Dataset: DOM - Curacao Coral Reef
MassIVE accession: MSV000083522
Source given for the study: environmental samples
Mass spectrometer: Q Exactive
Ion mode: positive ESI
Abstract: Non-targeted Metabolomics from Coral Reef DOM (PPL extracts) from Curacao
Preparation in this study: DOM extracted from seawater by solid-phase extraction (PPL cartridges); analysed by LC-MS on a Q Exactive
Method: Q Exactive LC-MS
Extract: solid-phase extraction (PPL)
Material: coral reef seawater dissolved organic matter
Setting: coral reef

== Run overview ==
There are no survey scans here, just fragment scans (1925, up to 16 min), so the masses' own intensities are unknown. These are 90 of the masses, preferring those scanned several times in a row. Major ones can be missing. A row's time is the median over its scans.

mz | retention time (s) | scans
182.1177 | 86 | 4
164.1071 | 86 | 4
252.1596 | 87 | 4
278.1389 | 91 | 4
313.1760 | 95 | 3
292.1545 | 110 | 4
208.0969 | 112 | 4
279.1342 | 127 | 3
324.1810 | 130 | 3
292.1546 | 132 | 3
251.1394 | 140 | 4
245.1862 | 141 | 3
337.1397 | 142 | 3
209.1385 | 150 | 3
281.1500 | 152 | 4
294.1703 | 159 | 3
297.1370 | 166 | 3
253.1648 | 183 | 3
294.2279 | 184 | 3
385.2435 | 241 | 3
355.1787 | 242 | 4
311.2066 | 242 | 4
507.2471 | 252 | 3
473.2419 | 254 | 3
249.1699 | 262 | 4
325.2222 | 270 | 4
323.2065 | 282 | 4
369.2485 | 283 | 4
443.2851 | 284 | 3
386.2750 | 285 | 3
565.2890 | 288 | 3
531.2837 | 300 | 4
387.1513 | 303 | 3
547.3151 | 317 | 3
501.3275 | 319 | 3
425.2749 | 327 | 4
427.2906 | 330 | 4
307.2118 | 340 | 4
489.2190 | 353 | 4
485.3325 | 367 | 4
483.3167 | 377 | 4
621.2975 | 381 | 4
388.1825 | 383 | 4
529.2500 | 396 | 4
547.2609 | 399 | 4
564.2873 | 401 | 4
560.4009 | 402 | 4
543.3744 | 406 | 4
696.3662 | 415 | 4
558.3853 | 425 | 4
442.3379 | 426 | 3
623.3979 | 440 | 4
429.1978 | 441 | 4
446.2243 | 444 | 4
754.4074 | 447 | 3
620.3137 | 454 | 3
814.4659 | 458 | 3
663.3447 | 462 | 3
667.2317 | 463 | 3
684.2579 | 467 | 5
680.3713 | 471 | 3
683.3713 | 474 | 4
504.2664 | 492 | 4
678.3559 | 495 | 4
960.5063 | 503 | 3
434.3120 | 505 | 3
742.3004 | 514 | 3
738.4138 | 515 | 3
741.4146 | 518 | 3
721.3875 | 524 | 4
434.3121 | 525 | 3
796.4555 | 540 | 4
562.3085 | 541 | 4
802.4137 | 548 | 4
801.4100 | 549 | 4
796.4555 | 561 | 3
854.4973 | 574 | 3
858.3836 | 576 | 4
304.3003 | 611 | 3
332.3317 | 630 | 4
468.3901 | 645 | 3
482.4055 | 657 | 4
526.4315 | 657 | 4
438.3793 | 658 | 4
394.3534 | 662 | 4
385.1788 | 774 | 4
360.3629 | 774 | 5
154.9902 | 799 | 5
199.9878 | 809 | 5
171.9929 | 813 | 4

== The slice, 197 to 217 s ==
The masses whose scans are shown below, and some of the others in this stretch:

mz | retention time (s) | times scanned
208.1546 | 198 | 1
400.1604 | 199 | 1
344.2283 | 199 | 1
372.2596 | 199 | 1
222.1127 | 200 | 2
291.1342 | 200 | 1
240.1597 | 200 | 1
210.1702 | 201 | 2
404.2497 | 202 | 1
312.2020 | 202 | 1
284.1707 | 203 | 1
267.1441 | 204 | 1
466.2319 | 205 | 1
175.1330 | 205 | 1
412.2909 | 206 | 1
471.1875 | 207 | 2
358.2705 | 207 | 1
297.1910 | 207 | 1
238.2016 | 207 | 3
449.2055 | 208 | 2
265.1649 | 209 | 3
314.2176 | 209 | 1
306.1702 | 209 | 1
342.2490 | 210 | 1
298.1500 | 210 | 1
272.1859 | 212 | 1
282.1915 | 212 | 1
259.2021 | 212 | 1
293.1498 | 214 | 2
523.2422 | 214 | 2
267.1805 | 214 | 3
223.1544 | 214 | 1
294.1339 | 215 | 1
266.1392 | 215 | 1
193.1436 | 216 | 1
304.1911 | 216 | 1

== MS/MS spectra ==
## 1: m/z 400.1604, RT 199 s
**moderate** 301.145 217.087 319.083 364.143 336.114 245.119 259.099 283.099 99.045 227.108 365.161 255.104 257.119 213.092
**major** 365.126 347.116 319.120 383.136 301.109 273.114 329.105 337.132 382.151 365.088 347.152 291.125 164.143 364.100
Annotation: Ion formula C18H26NO9+; adduct and structure open. A better scan would help confirm this.

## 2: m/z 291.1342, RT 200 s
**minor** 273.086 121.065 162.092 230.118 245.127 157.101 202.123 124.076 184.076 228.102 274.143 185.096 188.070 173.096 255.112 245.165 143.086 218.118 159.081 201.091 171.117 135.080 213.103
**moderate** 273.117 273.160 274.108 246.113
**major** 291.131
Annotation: Precursor loses NH3 to 274.108, 2 H2O to 255.112, CH3NO to 246.113, C5H7NO3 to 162.092. Low-mass fragments fit 171.117 C13H15+, 157.101 C12H13+, 143.086 C11H11+, 135.080 C9H11O+, 124.076 C7H10NO+, 121.065 C8H9O+.

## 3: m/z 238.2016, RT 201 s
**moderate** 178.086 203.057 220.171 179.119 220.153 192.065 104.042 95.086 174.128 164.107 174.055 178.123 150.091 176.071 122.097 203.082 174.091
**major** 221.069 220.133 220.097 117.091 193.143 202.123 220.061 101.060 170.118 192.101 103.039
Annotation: Best ion formula, uncertain: C11H28NO4+. A better scan would help confirm this.

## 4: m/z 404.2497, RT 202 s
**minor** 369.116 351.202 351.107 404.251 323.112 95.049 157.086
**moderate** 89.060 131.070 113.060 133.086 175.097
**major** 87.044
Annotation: Best ion formula, uncertain: C16H38NO10+. Another ion of the same compound would help confirm this. Estimated probability 0.62.
Fragment ions:
- 87.044: C4H7O2+
- 89.060: C4H9O2+
- 113.060: C6H9O2+
- 131.070: C6H11O3+
- 133.086: C6H13O3+
- 175.097: C8H15O4+
- 351.202: C16H31O8+ (loss of 2 H2O + NH3)
- 404.251: C16H38NO10+ precursor

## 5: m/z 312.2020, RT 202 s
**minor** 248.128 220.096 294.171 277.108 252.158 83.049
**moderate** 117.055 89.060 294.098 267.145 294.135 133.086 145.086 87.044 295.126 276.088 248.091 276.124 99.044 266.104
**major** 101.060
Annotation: [M+NH4]+ of C13H26O7; a weak lead is CCOC(=O)CCOCCOCCOCCOCCO or something close to it. Estimated probability 0.50.
Fragment ions:
- 87.044: C4H7O2+
- 89.060: C4H9O2+
- 99.044: C5H7O2+
- 101.060: C5H9O2+
- 117.055: C5H9O3+
- 133.086: C6H13O3+
- 145.086: C7H13O3+
- 267.145: C11H23O7+ (loss of C2H7N)
Ranked candidates for C13H26O7 [M+NH4]+:
- 0.33 CCOC(=O)CCOCCOCCOCCOCCO
- 0.67 other

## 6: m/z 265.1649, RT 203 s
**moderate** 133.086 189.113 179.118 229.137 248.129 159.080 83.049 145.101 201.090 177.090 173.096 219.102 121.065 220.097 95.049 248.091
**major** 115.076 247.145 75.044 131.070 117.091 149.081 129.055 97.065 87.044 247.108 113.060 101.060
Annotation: Low-mass fragments fit 149.081 C6H13O4+, 133.086 C6H13O3+, 131.070 C6H11O3+, 117.091 C6H13O2+, 115.076 C6H11O2+, 101.060 C5H9O2+, 87.044 C4H7O2+, 75.044 C3H7O2+. Often a marker: 133.086 (polyethylene glycol unit); isomers are possible.

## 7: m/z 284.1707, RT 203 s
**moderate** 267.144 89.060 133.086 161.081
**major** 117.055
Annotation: Tentatively COC(=O)COCCOCCOCCOCCO (C11H22O7, [M+NH4]+). Estimated probability 0.69. Class: Carboxylic acids and derivatives.
Fragment ions:
- 89.060: C4H9O2+
- 117.055: C5H9O3+
- 133.086: C6H13O3+
- 267.144: C11H23O7+ (loss of NH3)
Ranked candidates for C11H22O7 [M+NH4]+:
- 0.69 COC(=O)COCCOCCOCCOCCO
- 0.31 other

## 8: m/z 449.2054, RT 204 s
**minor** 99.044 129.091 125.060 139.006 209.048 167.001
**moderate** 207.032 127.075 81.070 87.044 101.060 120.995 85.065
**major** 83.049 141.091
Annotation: Best ion formula, uncertain: C17H37O11S+. Estimated probability 0.68.
Fragment ions:
- 81.070: C6H9+
- 83.049: C5H7O+
- 85.065: C5H9O+
- 87.044: C4H7O2+
- 99.044: C5H7O2+
- 101.060: C5H9O2+
- 120.995: C3H5O3S+
- 125.060: C7H9O2+
- 127.075: C7H11O2+
- 129.091: C7H13O2+
- 139.006: C3H7O4S+
- 141.091: C8H13O2+
- 207.032: C7H11O5S+
Ranked candidates for C17H36O11S [M+H]+:
- 0.10 CC(O)COCC(COCC(C)O)(COCC(C)O)COCC(O)CS(=O)(=O)O (in silico)
- 0.90 other

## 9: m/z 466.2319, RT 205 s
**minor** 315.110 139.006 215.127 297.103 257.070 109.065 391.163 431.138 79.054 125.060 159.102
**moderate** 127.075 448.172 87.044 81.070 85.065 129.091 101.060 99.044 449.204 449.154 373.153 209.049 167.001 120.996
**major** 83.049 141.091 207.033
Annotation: Best ion formula, uncertain: C17H40NO11S+. Estimated probability 0.68.
Fragment ions:
- 81.070: C6H9+
- 83.049: C5H7O+
- 85.065: C5H9O+
- 87.044: C4H7O2+
- 99.044: C5H7O2+
- 101.060: C5H9O2+
- 120.996: C3H5O3S+
- 127.075: C7H11O2+
- 129.091: C7H13O2+
- 139.006: C3H7O4S+
- 141.091: C8H13O2+
- 167.001: C4H7O5S+
- 207.033: C7H11O5S+
- 209.049: C7H13O5S+
- 373.153: C14H29O9S+
- 449.204: C17H37O11S+ (loss of NH3)

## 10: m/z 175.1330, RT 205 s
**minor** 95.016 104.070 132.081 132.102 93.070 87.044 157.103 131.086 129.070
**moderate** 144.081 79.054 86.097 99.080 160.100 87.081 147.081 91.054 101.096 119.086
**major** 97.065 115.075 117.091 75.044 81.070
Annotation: Best formula C9H18O3 as [M+H]+; not identified further.
Fragment ions:
- 75.044: C3H7O2+
- 79.054: C6H7+
- 81.070: C6H9+
- 87.081: C5H11O+ (loss of C4H8O2)
- 91.054: C7H7+
- 97.065: C6H9O+
- 99.080: C6H11O+ (loss of C3H8O2)
- 101.096: C6H13O+ (loss of C3H6O2)
- 115.075: C6H11O2+ (loss of C3H8O)
- 117.091: C6H13O2+ (loss of C3H6O)

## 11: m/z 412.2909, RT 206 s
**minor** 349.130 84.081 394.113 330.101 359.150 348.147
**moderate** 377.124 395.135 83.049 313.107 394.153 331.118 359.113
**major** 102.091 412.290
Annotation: Best ion formula, uncertain: C19H42NO8+. This spectrum alone may not be enough to confirm it. Estimated probability 0.52.
Fragment ions:
- 83.049: C5H7O+
- 412.290: C19H42NO8+ precursor

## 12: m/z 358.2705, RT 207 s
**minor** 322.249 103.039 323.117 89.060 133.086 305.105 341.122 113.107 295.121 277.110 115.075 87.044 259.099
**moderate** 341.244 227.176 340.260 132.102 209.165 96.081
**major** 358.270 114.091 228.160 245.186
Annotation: Tentatively 6-[6-(6-aminohexanoylamino)hexanoylamino]hexanoic acid, NCCCCCC(=O)NCCCCCC(=O)NCCCCCC(=O)O (C18H35N3O4, [M+H]+). Estimated probability 0.66.
Fragment ions:
- 96.081: C6H10N+
- 103.039: C4H7O3+
- 113.107: C6H13N2+
- 114.091: C6H12NO+
- 115.075: C6H11O2+
- 132.102: C6H14NO2+
- 209.165: C12H21N2O+
- 227.176: C12H23N2O2+
- 228.160: C12H22NO3+
- 245.186: C12H25N2O3+
- 322.249: C18H32N3O2+ (loss of 2 H2O)
- 340.260: C18H34N3O3+ (loss of H2O)
- 341.244: C18H33N2O4+ (loss of NH3)
- 358.270: C18H36N3O4+ precursor
Ranked candidates for C18H35N3O4 [M+H]+:
- 0.66 6-[6-(6-aminohexanoylamino)hexanoylamino]hexanoic acid, NCCCCCC(=O)NCCCCCC(=O)NCCCCCC(=O)O
- 0.34 other

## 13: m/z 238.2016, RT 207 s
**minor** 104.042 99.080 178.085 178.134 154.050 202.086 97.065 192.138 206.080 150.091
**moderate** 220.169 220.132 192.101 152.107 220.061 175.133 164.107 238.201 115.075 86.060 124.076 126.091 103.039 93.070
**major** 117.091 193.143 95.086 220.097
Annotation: Likely formula C11H24O4 ([M+NH4]+, ion C11H28NO4+). Estimated probability 0.83.
Fragment ions:
- 93.070: C7H9+
- 95.086: C7H11+
- 99.080: C6H11O+
- 103.039: C4H7O3+
- 115.075: C6H11O2+
- 117.091: C6H13O2+
- 175.133: C9H19O3+
- 193.143: C9H21O4+ (loss of C2H7N)
- 238.201: C11H28NO4+ precursor

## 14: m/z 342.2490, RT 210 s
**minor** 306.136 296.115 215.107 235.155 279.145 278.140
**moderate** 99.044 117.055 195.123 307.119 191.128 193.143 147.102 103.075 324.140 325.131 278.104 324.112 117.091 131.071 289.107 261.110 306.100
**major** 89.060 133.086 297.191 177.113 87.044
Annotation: Likely formula C15H32O7 ([M+NH4]+, ion C15H36NO7+). Estimated probability 0.82.
Fragment ions:
- 87.044: C4H7O2+
- 89.060: C4H9O2+
- 99.044: C5H7O2+
- 103.075: C5H11O2+
- 117.055: C5H9O3+
- 117.091: C6H13O2+
- 131.071: C6H11O3+
- 133.086: C6H13O3+
- 147.102: C7H15O3+
- 177.113: C8H17O4+
- 193.143: C9H21O4+
- 195.123: C8H19O5+
- 297.191: C13H29O7+ (loss of C2H7N)

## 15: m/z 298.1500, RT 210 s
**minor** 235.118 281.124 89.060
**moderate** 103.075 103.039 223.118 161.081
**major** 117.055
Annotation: Ion formula C11H24NO8+; adduct and structure open. Estimated probability 1.00. Class: Carboxylic acids and derivatives.
Fragment ions:
- 103.039: C4H7O3+
- 103.075: C5H11O2+
- 117.055: C5H9O3+
- 161.081: C7H13O4+
- 223.118: C9H19O6+ (loss of C2H5NO2)
- 235.118: C10H19O6+ (loss of CH5NO2)

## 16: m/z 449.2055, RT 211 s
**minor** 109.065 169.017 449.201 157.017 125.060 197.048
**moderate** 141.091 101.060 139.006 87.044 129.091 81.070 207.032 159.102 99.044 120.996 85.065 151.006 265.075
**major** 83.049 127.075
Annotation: Best ion formula, uncertain: C17H37O11S+. Estimated probability 0.68.
Fragment ions:
- 81.070: C6H9+
- 83.049: C5H7O+
- 85.065: C5H9O+
- 87.044: C4H7O2+
- 99.044: C5H7O2+
- 101.060: C5H9O2+
- 109.065: C7H9O+
- 120.996: C3H5O3S+
- 127.075: C7H11O2+
- 129.091: C7H13O2+
- 139.006: C3H7O4S+
- 141.091: C8H13O2+
- 151.006: C4H7O4S+
- 159.102: C8H15O3+
- 169.017: C4H9O5S+
- 207.032: C7H11O5S+
- 449.201: C17H37O11S+ precursor
Ranked candidates for C17H36O11S [M+H]+:
- 0.10 CC(O)COCC(COCC(C)O)(COCC(C)O)COCC(O)CS(=O)(=O)O (in silico)
- 0.90 other

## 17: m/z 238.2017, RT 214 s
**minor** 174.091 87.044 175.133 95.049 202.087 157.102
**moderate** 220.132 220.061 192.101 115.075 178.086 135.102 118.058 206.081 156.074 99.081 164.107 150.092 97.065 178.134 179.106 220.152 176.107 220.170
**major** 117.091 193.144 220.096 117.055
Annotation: Best ion formula, uncertain: C11H28NO4+. Estimated probability 0.64.
Fragment ions:
- 87.044: C4H7O2+
- 95.049: C6H7O+
- 97.065: C6H9O+
- 99.081: C6H11O+
- 115.075: C6H11O2+
- 117.055: C5H9O3+
- 117.091: C6H13O2+
- 135.102: C6H15O3+
- 175.133: C9H19O3+
- 193.144: C9H21O4+ (loss of C2H7N)

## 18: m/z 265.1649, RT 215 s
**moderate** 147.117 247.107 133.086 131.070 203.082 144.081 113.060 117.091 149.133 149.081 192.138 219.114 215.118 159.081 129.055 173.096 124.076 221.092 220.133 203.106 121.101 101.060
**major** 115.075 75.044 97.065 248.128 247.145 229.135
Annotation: Low-mass fragments fit 144.081 C10H10N+, 133.086 C6H13O3+, 131.070 C6H11O3+, 124.076 C7H10NO+, 117.091 C6H13O2+, 115.075 C6H11O2+, 101.060 C5H9O2+, 75.044 C3H7O2+. Candidate ion formulas, none certain: C12H25O6+ 0.35.

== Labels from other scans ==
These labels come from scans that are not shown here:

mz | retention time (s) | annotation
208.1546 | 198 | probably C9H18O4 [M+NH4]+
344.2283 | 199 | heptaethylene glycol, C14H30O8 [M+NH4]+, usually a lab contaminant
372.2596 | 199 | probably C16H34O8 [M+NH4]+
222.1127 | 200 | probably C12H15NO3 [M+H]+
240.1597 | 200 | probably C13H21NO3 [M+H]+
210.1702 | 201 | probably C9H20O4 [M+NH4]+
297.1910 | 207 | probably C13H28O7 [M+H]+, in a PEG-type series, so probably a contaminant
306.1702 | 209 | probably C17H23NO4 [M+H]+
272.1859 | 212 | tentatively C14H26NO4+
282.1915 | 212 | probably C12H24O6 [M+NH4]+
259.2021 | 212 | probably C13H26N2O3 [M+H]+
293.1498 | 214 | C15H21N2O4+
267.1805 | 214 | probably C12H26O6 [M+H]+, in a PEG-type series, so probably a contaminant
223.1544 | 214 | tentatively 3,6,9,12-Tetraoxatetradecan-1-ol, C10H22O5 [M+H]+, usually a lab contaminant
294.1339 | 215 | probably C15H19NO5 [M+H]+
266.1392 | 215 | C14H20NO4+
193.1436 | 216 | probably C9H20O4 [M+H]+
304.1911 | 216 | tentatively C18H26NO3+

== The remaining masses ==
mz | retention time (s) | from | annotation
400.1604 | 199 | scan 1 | probably C18H26NO9+
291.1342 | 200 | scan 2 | unlabelled
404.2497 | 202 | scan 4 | tentatively C16H38NO10+
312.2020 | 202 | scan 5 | tentatively CCOC(=O)CCOCCOCCOCCOCCO or an isomer, C13H26O7 [M+NH4]+, usually a lab contaminant
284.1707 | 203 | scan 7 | tentatively COC(=O)COCCOCCOCCOCCO, C11H22O7 [M+NH4]+, usually a lab contaminant
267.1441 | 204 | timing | probably [M+H]+ of the molecule that gives 284.1707 (tentatively COC(=O)COCCOCCOCCOCCO), usually a lab contaminant
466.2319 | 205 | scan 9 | tentatively C17H40NO11S+
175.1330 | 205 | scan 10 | probably C9H18O3 [M+H]+
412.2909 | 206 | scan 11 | tentatively C19H42NO8+
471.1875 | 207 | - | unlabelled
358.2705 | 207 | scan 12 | tentatively 6-[6-(6-aminohexanoylamino)hexanoylamino]hexanoic acid, C18H35N3O4 [M+H]+, usually a lab contaminant
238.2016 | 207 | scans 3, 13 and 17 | probably C11H24O4 [M+NH4]+
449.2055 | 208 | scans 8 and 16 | tentatively C17H37O11S+
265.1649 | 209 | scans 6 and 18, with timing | probably [M+H]+ of the molecule that gives 282.1915 (C12H24O6)
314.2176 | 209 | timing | probably [M+NH4]+ of the molecule that gives 297.1910 (C13H28O7), in a PEG-type series, so probably a contaminant
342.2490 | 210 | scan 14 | probably C15H32O7 [M+NH4]+, in a PEG-type series, so probably a contaminant
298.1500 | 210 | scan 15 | C11H24NO8+
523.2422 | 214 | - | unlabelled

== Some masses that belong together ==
- At 203 s, 2 masses probably come from one molecule, tentatively COC(=O)COCCOCCOCCOCCO (C11H22O7), usually a lab contaminant: 284.1707 [M+NH4]+ and 267.1441 [M+H]+.
- At 207 s, 2 masses probably come from one molecule, C13H28O7, in a PEG-type series, so probably a contaminant: 297.1910 [M+H]+ and 314.2176 [M+NH4]+.
- At 212 s, 2 masses probably come from one molecule, C12H24O6: 282.1915 [M+NH4]+ and 265.1649 [M+H]+.